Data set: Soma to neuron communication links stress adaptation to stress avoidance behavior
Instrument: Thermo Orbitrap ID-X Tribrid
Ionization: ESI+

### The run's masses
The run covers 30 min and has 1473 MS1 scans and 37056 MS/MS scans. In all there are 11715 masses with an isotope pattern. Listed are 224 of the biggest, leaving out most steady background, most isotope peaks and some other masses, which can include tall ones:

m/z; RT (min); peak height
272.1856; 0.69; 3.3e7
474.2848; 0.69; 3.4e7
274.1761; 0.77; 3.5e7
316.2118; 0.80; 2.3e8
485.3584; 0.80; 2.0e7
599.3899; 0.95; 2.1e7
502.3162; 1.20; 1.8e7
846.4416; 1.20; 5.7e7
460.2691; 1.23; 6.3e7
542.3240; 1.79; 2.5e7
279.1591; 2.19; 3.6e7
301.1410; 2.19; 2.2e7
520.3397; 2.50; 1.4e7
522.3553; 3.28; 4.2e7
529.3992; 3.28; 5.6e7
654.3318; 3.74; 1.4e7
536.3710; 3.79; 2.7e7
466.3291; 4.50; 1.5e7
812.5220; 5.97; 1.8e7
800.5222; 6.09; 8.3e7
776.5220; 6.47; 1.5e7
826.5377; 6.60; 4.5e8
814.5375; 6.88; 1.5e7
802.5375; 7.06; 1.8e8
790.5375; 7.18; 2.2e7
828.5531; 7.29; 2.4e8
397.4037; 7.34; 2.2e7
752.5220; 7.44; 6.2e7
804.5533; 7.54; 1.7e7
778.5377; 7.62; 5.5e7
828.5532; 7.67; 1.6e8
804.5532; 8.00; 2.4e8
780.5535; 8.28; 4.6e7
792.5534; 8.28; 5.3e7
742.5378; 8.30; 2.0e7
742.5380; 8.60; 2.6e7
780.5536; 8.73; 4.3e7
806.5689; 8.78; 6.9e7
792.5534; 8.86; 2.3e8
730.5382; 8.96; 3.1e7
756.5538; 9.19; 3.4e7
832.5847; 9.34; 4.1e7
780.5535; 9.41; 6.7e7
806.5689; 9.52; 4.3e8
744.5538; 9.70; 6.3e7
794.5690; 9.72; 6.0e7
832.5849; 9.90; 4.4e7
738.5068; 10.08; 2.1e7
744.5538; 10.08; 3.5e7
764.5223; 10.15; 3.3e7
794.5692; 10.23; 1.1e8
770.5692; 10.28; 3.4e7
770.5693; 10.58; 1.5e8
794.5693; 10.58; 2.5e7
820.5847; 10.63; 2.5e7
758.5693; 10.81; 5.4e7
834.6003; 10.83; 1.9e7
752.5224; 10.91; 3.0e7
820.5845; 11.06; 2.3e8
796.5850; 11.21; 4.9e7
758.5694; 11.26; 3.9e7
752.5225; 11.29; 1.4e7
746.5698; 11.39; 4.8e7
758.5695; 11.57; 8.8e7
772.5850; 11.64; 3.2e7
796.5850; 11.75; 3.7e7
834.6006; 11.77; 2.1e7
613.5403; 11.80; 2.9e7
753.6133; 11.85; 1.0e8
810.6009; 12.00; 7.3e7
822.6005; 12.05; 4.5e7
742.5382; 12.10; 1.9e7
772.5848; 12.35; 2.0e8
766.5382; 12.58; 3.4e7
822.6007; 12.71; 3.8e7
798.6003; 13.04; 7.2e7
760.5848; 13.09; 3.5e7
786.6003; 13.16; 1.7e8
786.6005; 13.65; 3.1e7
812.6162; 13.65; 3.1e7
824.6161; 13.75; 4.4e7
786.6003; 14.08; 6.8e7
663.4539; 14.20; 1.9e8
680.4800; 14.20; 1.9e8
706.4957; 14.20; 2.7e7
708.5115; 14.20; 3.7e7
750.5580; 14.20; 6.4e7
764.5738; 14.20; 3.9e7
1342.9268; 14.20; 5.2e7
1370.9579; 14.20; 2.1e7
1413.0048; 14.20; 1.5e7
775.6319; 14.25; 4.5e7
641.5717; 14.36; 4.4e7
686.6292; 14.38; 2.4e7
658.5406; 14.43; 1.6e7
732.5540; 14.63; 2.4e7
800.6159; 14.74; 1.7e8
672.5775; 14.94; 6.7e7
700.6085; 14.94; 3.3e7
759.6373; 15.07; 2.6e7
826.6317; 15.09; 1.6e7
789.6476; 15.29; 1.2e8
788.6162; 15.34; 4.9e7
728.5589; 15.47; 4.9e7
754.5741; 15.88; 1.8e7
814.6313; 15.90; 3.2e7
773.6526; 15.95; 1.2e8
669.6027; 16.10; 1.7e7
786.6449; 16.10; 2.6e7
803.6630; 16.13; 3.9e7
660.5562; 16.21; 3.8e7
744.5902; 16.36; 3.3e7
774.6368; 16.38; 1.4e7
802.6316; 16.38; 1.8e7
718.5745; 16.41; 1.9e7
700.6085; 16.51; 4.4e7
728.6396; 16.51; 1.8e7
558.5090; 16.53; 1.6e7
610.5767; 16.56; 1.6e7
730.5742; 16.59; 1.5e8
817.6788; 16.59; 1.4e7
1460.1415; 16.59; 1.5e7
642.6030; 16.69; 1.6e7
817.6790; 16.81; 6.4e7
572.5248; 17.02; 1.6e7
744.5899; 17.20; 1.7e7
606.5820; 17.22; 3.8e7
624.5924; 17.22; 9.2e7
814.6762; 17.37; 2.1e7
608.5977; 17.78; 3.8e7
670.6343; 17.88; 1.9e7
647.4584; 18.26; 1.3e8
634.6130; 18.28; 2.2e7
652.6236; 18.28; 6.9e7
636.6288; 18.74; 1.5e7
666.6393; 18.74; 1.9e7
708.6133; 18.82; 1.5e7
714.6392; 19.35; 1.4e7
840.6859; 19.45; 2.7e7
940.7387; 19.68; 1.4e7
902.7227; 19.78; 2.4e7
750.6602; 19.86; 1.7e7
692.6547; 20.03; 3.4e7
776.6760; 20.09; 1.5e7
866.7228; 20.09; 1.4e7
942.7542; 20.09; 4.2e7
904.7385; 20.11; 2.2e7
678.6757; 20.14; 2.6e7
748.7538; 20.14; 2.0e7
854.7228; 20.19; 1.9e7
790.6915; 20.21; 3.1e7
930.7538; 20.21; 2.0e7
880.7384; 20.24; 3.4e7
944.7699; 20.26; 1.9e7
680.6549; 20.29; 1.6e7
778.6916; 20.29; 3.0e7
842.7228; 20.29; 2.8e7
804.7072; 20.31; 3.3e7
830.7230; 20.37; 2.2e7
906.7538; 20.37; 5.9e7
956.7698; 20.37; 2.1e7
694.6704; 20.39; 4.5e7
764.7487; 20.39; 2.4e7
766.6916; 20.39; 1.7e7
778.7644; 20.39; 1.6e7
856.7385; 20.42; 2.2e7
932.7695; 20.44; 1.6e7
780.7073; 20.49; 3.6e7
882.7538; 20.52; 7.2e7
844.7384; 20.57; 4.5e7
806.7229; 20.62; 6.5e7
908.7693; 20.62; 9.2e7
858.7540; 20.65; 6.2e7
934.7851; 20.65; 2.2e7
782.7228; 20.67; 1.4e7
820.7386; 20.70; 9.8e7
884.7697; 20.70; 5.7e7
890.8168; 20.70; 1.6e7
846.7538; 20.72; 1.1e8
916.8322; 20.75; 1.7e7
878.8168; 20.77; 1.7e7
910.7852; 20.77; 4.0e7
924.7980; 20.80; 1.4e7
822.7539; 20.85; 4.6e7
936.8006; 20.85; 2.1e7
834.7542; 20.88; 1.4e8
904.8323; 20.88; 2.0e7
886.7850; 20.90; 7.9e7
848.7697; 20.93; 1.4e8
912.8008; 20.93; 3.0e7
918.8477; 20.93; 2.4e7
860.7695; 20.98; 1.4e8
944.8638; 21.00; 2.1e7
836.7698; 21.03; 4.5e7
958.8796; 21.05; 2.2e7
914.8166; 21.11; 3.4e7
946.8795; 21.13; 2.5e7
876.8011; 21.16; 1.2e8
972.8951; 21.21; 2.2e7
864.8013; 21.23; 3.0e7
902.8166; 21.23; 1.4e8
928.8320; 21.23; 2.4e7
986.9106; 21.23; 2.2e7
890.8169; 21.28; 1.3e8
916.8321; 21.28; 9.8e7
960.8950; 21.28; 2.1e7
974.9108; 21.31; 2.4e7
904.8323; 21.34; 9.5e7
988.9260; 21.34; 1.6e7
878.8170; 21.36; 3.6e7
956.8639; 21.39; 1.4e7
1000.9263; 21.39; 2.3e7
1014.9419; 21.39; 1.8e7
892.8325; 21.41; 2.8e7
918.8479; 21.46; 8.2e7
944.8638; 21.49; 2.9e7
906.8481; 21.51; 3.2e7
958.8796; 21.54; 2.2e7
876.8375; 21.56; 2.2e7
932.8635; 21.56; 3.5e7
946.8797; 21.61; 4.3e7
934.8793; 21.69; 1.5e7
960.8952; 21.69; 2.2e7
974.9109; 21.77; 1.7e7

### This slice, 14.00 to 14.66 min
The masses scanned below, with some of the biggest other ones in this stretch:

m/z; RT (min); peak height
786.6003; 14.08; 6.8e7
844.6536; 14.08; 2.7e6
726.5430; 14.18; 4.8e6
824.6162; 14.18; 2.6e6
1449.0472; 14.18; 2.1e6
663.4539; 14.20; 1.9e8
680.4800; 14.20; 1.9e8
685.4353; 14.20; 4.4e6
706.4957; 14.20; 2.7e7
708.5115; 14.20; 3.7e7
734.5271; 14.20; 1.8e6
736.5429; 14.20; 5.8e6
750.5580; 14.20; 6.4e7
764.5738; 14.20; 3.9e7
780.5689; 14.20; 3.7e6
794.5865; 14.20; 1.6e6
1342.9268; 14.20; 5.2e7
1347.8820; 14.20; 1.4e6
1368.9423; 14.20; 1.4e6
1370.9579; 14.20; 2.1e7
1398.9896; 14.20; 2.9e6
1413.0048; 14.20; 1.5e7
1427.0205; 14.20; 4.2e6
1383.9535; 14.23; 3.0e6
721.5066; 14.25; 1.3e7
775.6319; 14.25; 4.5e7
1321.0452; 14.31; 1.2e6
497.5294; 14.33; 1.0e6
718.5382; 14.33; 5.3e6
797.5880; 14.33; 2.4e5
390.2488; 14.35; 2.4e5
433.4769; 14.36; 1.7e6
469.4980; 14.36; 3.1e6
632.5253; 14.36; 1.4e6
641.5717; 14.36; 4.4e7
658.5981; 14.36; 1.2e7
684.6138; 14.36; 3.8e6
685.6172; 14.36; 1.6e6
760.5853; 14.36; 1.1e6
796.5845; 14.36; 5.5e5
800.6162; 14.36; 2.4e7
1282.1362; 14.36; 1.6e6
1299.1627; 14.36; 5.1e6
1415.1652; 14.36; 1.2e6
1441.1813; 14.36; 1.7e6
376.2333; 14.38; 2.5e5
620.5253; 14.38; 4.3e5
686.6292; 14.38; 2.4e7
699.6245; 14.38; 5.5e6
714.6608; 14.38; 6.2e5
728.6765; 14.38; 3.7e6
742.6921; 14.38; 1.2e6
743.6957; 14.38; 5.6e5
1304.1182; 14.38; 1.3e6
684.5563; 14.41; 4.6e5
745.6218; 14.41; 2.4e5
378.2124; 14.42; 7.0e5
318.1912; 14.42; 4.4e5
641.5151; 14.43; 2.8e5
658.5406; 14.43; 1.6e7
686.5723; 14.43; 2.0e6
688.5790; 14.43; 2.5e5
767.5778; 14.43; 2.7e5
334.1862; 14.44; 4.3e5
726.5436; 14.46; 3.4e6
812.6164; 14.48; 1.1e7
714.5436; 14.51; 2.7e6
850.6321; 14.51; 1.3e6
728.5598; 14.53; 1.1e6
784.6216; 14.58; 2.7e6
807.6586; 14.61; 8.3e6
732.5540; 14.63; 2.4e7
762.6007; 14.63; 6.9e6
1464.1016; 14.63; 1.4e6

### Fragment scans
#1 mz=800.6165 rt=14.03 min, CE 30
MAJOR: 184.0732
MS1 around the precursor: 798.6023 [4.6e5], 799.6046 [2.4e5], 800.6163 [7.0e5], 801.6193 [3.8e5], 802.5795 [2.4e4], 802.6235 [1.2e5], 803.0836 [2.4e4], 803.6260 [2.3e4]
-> C45H87NO8P+; most likely C45H86NO8P as [M+H]+. No structure assigned. Likely class: Glycerophospholipids.
Peak assignments: m/z 184.0732 C5H15NO4P+

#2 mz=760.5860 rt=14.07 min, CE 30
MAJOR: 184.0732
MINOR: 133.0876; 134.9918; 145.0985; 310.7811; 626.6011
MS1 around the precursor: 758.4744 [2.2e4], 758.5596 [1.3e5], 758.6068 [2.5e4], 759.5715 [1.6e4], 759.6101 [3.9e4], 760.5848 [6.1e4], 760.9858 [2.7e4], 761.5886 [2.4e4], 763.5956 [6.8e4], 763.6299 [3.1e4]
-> [M+H]+ of PC 34:1, C42H82NO8P (rule-based lipid annotation).
Peak assignments: m/z 184.0732 C5H15NO4P+

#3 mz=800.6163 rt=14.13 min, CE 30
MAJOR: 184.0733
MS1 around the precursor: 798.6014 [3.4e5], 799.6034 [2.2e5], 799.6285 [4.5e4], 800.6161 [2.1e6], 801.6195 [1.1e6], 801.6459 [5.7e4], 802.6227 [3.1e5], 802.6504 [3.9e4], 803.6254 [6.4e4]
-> C45H87NO8P+; most likely C45H86NO8P as [M+H]+. No structure assigned. Likely class: Glycerophospholipids.
Peak assignments: m/z 184.0733 C5H15NO4P+

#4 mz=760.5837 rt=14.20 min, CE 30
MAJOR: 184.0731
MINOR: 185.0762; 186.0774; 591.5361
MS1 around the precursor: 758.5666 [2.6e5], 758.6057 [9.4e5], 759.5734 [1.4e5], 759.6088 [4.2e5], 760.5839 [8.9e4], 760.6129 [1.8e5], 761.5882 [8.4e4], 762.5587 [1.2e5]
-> C42H83NO8P+; most likely C42H82NO8P as [M+H]+. No structure assigned. Likely class: Glycerophospholipids.
Peak assignments: m/z 184.0731 C5H15NO4P+

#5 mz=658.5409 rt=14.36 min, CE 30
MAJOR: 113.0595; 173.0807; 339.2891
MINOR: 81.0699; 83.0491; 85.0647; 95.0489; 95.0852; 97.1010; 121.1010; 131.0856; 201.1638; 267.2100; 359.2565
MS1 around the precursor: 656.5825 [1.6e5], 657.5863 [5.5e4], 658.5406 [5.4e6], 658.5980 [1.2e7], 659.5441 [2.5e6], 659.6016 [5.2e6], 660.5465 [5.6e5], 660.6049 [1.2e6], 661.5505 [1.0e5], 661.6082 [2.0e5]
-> Tentative composition C41H72NO5+. The spectrum may be mixed.
Peak assignments: m/z 359.2565 C23H35O3+; m/z 339.2891 C21H39O3+; m/z 267.2100 C20H27+; m/z 201.1638 C15H21+; m/z 173.0807 C8H13O4+; m/z 131.0856 C10H11+; m/z 121.1010 C9H13+; m/z 113.0595 C6H9O2+; m/z 97.1010 C7H13+; m/z 95.0852 C7H11+; m/z 95.0489 C6H7O+; m/z 85.0647 C5H9O+; m/z 83.0491 C5H7O+; m/z 81.0699 C6H9+

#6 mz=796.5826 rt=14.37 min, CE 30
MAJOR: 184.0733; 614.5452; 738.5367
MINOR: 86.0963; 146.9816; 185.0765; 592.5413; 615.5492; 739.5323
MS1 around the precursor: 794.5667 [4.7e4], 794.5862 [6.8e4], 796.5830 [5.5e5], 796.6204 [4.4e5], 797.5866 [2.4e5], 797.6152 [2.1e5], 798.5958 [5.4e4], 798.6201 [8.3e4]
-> C45H83NO8P+; most likely C45H82NO8P as [M+H]+. No structure assigned. Likely class: Glycerophospholipids. This scan alone may not settle the call.
Peak assignments: m/z 592.5413 C34H75NO4P+; m/z 184.0733 C5H15NO4P+; m/z 86.0963 C5H12N+

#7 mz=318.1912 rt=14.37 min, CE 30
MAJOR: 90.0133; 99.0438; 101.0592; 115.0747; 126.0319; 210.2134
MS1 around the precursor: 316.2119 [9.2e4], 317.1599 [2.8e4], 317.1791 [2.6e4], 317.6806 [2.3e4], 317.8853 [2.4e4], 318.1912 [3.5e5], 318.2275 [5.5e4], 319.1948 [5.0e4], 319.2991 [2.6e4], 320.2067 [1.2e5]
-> Composition C15H28NO6+; not identified further. This scan alone may not settle the call.
Peak assignments: m/z 126.0319 C6H6O3+•; m/z 115.0747 C6H11O2+; m/z 101.0592 C5H9O2+; m/z 99.0438 C5H7O2+

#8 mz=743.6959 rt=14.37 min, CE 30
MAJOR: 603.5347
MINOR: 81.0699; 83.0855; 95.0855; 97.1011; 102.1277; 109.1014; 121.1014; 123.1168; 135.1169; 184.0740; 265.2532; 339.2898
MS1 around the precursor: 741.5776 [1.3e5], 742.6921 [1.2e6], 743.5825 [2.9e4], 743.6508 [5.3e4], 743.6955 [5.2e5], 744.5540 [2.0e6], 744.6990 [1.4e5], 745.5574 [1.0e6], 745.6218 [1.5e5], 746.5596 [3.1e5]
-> Small ions: 109.1014 C8H13+, 102.1277 C6H16N+, 95.0855 C7H11+, 83.0855 C6H11+, 81.0699 C6H9+.

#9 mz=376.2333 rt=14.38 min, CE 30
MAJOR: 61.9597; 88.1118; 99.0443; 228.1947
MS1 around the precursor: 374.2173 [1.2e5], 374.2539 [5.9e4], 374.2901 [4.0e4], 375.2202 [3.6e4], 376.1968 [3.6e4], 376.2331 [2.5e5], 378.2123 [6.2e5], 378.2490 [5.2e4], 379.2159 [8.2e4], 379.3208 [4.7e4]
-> Tentative composition C18H34NO7+. This scan alone may not settle the call.
Peak assignments: m/z 228.1947 C13H26NO2+; m/z 99.0443 C5H7O2+; m/z 88.1118 C5H14N+

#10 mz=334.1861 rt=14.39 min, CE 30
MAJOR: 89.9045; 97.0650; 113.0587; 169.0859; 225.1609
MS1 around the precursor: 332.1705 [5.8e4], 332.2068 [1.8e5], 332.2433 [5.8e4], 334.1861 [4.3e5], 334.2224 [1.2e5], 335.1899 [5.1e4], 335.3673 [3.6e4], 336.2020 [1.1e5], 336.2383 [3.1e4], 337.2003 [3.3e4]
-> C15H28NO7+; most likely C15H24O7 as [M+NH4]+. No structure assigned. This scan alone may not settle the call.
Peak assignments: m/z 169.0859 C9H13O3+; m/z 113.0587 C6H9O2+; m/z 97.0650 C6H9O+

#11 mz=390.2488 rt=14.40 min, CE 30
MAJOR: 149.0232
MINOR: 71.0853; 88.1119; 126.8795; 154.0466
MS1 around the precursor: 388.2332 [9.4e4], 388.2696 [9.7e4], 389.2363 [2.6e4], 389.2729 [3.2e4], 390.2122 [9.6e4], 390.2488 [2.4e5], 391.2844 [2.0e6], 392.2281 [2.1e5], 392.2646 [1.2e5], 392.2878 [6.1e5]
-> Small ions: 88.1119 C5H14N+, 71.0853 C5H11+.

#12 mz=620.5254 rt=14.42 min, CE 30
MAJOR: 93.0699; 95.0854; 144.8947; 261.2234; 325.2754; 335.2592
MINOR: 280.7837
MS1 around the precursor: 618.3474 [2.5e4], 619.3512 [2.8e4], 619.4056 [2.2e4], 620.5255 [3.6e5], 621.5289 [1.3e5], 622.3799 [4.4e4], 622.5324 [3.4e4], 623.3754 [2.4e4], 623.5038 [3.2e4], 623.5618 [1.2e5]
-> Composition C38H70NO5+; not identified further. Likely class: Glycerolipids.
Peak assignments: m/z 335.2592 C24H33N+•; m/z 325.2754 C23H35N+•; m/z 95.0854 C7H11+; m/z 93.0699 C7H9+

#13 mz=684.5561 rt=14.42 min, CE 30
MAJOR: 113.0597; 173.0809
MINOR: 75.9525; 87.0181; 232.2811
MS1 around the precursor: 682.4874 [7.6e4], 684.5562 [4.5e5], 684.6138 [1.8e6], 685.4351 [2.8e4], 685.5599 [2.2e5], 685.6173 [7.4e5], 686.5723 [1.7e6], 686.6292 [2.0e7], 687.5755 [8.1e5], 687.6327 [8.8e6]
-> Tentative composition C43H74NO5+. The spectrum may be mixed.
Peak assignments: m/z 173.0809 C8H13O4+; m/z 113.0597 C6H9O2+

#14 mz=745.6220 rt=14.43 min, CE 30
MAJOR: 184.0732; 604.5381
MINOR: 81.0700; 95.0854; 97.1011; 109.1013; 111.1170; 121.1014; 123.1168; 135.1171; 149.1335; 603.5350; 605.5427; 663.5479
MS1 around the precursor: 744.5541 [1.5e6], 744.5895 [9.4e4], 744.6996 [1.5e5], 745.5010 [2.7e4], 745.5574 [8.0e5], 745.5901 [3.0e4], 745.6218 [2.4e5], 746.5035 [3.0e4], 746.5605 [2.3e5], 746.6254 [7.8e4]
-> Tentative composition C42H86N2O6P+. The spectrum may be mixed.
Peak assignments: m/z 663.5479 C41H76O4P+; m/z 184.0732 C5H15NO4P+; m/z 135.1171 C10H15+; m/z 121.1014 C9H13+; m/z 109.1013 C8H13+; m/z 97.1011 C7H13+; m/z 95.0854 C7H11+; m/z 81.0700 C6H9+

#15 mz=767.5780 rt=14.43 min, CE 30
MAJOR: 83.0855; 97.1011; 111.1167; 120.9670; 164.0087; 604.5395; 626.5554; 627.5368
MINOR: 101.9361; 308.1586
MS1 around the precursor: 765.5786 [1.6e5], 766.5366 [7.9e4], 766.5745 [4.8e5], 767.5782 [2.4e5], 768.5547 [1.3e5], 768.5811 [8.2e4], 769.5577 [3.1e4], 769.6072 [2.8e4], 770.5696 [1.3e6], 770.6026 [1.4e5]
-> Small ions: 111.1167 C8H15+, 97.1011 C7H13+, 83.0855 C6H11+.

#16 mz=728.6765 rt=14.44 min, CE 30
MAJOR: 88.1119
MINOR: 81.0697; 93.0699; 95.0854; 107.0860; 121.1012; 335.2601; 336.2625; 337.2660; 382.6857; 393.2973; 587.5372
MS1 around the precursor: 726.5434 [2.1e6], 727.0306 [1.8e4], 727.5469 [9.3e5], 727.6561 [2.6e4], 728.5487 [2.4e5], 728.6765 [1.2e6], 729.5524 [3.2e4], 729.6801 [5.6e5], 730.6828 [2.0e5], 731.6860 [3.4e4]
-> Candidate ion formulas, none certain: C44H90NO6+, score 0.77. Small ions: 88.1119 C5H14N+.

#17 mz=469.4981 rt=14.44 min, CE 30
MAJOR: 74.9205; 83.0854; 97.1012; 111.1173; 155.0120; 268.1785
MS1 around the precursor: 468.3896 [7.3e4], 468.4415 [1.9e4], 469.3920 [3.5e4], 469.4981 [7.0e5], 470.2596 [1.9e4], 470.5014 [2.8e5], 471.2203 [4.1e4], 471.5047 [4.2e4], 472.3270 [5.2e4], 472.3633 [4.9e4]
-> C31H65O2+; most likely C31H64O2 as [M+H]+. No structure assigned. Likely class: Fatty Acyls. This scan alone may not settle the call.
Possible structures for C31H64O2 [M+H]+ (probability): hentriacontane-1,16-diol, CCCCCCCCCCCCCCCC(O)CCCCCCCCCCCCCCCO, p=0.06; OCCCCCCCCCCCCCCCCCCCCCCCCCCCCCCCO (in silico), p=0.05; not listed, p=0.89
Peak assignments: m/z 111.1173 C8H15+; m/z 97.1012 C7H13+; m/z 83.0854 C6H11+

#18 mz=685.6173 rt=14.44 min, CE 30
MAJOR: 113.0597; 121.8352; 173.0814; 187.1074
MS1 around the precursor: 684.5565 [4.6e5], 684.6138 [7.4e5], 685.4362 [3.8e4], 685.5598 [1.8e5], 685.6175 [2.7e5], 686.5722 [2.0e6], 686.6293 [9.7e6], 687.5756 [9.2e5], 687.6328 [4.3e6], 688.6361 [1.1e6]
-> Tentative composition C41H82NO6+. What was isolated is the M+1 isotope of that ion.

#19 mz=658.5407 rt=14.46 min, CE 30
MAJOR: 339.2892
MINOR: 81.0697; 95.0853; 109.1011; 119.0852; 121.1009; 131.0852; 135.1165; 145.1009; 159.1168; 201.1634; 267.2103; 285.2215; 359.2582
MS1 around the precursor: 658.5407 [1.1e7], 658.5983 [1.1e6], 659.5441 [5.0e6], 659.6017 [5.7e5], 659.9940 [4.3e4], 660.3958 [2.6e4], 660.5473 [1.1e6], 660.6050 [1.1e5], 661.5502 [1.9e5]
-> Lipid: DG 18:1_20:5 (C41H68O5, [M+NH4]+).
Peak assignments: m/z 359.2582 C23H35O3+; m/z 339.2892 C21H39O3+; m/z 285.2215 C20H29O+; m/z 267.2103 C20H27+; m/z 201.1634 C15H21+; m/z 159.1168 C12H15+; m/z 145.1009 C11H13+; m/z 135.1165 C10H15+; m/z 131.0852 C10H11+; m/z 121.1009 C9H13+; m/z 119.0852 C9H11+; m/z 109.1011 C8H13+; m/z 95.0853 C7H11+; m/z 81.0697 C6H9+

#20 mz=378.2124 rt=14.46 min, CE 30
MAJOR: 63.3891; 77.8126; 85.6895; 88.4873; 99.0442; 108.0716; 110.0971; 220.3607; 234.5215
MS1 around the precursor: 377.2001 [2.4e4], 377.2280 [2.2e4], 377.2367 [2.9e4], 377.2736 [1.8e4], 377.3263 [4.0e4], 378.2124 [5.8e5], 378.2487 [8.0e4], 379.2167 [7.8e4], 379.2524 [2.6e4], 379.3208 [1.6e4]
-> Composition C17H32NO8+; not identified further. This scan alone may not settle the call. Much of the strong signal is not assigned to this ion.

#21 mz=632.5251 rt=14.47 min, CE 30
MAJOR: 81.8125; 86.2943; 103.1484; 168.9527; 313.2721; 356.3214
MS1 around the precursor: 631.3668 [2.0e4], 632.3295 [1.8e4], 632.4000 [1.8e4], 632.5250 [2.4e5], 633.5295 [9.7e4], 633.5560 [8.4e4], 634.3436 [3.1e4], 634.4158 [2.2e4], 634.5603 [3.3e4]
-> Tentative composition C39H70NO5+. Much of the strong signal is not assigned to this ion.

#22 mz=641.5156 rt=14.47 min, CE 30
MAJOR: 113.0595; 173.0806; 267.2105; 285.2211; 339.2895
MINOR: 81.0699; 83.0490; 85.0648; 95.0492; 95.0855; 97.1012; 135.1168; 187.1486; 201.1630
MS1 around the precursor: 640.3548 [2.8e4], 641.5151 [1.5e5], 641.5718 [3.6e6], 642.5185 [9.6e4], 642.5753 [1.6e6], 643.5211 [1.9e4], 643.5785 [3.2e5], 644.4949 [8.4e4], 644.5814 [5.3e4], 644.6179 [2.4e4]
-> Elutes with scan 19, and together they fit one molecule, C41H68O5, as [M+NH4]+ there and [M+H]+ here. So this ion is probably C41H69O5+.
Peak assignments: m/z 339.2895 C21H39O3+; m/z 285.2211 C20H29O+; m/z 267.2105 C20H27+; m/z 201.1630 C15H21+; m/z 187.1486 C14H19+; m/z 173.0806 C8H13O4+; m/z 135.1168 C10H15+; m/z 113.0595 C6H9O2+; m/z 97.1012 C7H13+; m/z 95.0855 C7H11+; m/z 95.0492 C6H7O+; m/z 85.0648 C5H9O+; m/z 83.0490 C5H7O+; m/z 81.0699 C6H9+

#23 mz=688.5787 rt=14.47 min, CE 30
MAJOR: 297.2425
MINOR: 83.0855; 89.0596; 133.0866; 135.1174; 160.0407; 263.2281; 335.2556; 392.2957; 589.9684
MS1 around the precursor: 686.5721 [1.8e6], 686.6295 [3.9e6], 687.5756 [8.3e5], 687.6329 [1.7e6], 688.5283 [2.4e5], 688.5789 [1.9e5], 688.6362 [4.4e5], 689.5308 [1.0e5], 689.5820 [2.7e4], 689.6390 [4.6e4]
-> Small ions: 89.0596 C4H9O2+, 83.0855 C6H11+. The spectrum may be mixed.

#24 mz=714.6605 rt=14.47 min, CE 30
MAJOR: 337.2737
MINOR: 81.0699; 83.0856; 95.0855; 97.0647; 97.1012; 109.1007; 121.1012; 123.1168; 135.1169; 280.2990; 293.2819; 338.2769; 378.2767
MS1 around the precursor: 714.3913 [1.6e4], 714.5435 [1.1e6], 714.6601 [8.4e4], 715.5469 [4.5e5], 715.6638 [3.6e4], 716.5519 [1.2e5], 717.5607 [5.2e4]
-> Tentative composition C43H88NO6+. Another ion of the same compound would help confirm this. The spectrum may be mixed.
Peak assignments: m/z 337.2737 C21H37O3+; m/z 280.2990 C19H38N+; m/z 123.1168 C9H15+; m/z 121.1012 C9H13+; m/z 109.1007 C8H13+; m/z 95.0855 C7H11+; m/z 83.0856 C6H11+; m/z 81.0699 C6H9+

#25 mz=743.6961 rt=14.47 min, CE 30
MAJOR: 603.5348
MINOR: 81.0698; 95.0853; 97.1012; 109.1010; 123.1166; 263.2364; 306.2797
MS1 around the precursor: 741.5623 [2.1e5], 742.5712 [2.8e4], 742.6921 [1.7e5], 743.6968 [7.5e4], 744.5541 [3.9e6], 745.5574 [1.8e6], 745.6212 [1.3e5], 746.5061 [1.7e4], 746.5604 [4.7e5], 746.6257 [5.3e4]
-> Small ions: 109.1010 C8H13+, 95.0853 C7H11+, 81.0698 C6H9+.

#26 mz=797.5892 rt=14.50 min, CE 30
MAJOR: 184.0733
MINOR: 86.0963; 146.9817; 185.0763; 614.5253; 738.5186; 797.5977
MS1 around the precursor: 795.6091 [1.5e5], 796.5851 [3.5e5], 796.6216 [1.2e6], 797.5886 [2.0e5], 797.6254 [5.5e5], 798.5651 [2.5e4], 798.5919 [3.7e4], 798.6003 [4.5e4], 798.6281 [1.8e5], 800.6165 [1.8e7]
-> Tentative composition C45H83NO8P+. The spectrum may be mixed.

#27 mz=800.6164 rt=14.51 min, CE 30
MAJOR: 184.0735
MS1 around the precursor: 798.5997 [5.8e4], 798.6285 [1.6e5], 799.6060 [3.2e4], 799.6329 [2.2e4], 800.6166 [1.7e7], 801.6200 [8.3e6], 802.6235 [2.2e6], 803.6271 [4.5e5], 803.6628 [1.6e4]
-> C45H87NO8P+; most likely C45H86NO8P as [M+H]+. No structure assigned. Likely class: Glycerophospholipids.
Peak assignments: m/z 184.0735 C5H15NO4P+

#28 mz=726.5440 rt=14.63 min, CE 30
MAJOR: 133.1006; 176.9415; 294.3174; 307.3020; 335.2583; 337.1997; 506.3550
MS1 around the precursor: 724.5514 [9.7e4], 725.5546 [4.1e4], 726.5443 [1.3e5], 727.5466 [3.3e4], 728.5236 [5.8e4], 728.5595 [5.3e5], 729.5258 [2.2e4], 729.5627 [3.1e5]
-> Tentative composition C41H77NO7P+.

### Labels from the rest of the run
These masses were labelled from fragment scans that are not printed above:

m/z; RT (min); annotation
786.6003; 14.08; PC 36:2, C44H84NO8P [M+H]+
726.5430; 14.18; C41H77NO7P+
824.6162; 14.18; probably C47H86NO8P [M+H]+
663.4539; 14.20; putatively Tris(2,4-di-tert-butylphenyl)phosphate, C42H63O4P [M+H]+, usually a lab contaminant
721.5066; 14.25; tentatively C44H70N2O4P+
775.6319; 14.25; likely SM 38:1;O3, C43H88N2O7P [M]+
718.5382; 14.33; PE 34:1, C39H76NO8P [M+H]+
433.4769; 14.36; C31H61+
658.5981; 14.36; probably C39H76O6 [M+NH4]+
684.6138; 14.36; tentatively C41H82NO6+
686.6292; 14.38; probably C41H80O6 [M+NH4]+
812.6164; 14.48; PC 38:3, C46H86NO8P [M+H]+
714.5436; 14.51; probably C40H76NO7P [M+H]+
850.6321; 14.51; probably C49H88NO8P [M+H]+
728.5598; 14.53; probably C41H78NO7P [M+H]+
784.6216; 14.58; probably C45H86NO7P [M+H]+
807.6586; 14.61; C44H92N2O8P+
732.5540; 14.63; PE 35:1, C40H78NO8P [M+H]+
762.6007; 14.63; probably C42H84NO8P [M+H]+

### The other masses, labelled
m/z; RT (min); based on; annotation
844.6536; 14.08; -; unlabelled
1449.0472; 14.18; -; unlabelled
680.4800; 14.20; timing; probably [M+NH4]+ of the molecule that gives 663.4539 (putatively Tris(2,4-di-tert-butylphenyl)phosphate), usually a lab contaminant
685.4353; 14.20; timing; probably [M+Na]+ of the molecule that gives 663.4539 (putatively Tris(2,4-di-tert-butylphenyl)phosphate), usually a lab contaminant
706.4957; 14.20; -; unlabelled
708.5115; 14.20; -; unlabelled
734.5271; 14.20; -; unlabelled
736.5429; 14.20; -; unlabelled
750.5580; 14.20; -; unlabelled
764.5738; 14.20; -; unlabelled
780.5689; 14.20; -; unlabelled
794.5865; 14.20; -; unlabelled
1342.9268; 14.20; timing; probably [2M+NH4]+ of the molecule that gives 663.4539 (putatively Tris(2,4-di-tert-butylphenyl)phosphate), usually a lab contaminant
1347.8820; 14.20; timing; probably [2M+Na]+ of the molecule that gives 663.4539 (putatively Tris(2,4-di-tert-butylphenyl)phosphate), usually a lab contaminant
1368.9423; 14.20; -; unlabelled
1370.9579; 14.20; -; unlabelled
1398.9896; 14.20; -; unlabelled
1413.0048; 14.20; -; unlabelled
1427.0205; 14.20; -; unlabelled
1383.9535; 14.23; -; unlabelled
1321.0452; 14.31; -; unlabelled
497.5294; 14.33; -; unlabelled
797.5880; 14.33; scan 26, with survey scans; probably an isotope peak of 796.5845
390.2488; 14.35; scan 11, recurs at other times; unlabelled (perhaps background, or a peak's tail)
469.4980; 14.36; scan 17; probably C31H64O2 [M+H]+
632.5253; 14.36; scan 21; tentatively C39H70NO5+ (the spectrum may be mixed)
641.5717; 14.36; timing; probably [M+H]+ of the molecule that gives 658.5981 (C39H76O6)
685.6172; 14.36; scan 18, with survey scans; probably an isotope peak of 684.6138
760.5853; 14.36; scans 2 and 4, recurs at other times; PC 34:1, C42H82NO8P [M+H]+ (perhaps background, or a peak's tail)
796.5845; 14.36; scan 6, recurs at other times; probably C45H82NO8P [M+H]+ (perhaps background, or a peak's tail)
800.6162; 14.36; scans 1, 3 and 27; probably C45H86NO8P [M+H]+
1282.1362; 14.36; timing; probably [2M+H]+ of the molecule that gives 658.5981 (C39H76O6)
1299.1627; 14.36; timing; probably [2M+NH4]+ of the molecule that gives 658.5981 (C39H76O6)
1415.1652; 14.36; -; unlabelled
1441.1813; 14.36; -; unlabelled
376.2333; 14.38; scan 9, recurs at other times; tentatively C18H34NO7+ (perhaps background, or a peak's tail)
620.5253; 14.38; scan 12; C38H70NO5+
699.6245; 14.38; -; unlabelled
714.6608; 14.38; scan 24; tentatively C43H88NO6+ (the spectrum may be mixed)
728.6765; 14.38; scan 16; unlabelled
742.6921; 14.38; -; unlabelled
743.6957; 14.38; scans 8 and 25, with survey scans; probably an isotope peak of 742.6921
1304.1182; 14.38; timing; probably [2M+Na]+ of the molecule that gives 658.5981 (C39H76O6)
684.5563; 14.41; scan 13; tentatively C43H74NO5+ (the spectrum may be mixed)
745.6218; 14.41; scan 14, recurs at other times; tentatively C42H86N2O6P+ (the spectrum may be mixed) (perhaps background, or a peak's tail)
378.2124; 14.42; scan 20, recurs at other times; probably C17H32NO8+ (the spectrum may be mixed) (perhaps background, or a peak's tail)
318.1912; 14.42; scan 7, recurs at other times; probably C15H28NO6+ (perhaps background, or a peak's tail)
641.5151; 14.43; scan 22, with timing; probably [M+H]+ of the molecule that gives 658.5406 (DG 18:1_20:5)
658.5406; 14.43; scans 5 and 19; DG 18:1_20:5, C41H68O5 [M+NH4]+
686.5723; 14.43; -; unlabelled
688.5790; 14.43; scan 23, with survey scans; probably an isotope peak of 686.5723
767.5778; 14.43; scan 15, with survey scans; probably an isotope peak of 766.5746
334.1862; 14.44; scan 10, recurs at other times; probably C15H24O7 [M+NH4]+ (perhaps background, or a peak's tail)
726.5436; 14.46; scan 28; tentatively C41H77NO7P+
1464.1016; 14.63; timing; probably [2M+H]+ of the molecule that gives 732.5540 (PE 35:1)

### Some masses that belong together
- At 14.20 min, 5 masses probably come from one molecule, putatively Tris(2,4-di-tert-butylphenyl)phosphate (C42H63O4P), usually a lab contaminant: 663.4539 [M+H]+, 685.4353 [M+Na]+, 680.4800 [M+NH4]+, 1347.8820 [2M+Na]+ and 1342.9268 [2M+NH4]+.
- At 14.36 min, 5 masses probably come from one molecule, C39H76O6: 658.5981 [M+NH4]+, 641.5717 [M+H]+, 1282.1362 [2M+H]+, 1304.1182 [2M+Na]+ and 1299.1627 [2M+NH4]+.
- At 14.43 min, 2 masses probably come from one molecule, DG 18:1_20:5 (C41H68O5): 658.5406 [M+NH4]+ and 641.5151 [M+H]+.
- At 14.63 min, 2 masses probably come from one molecule, PE 35:1 (C40H78NO8P): 732.5540 [M+H]+ and 1464.1016 [2M+H]+.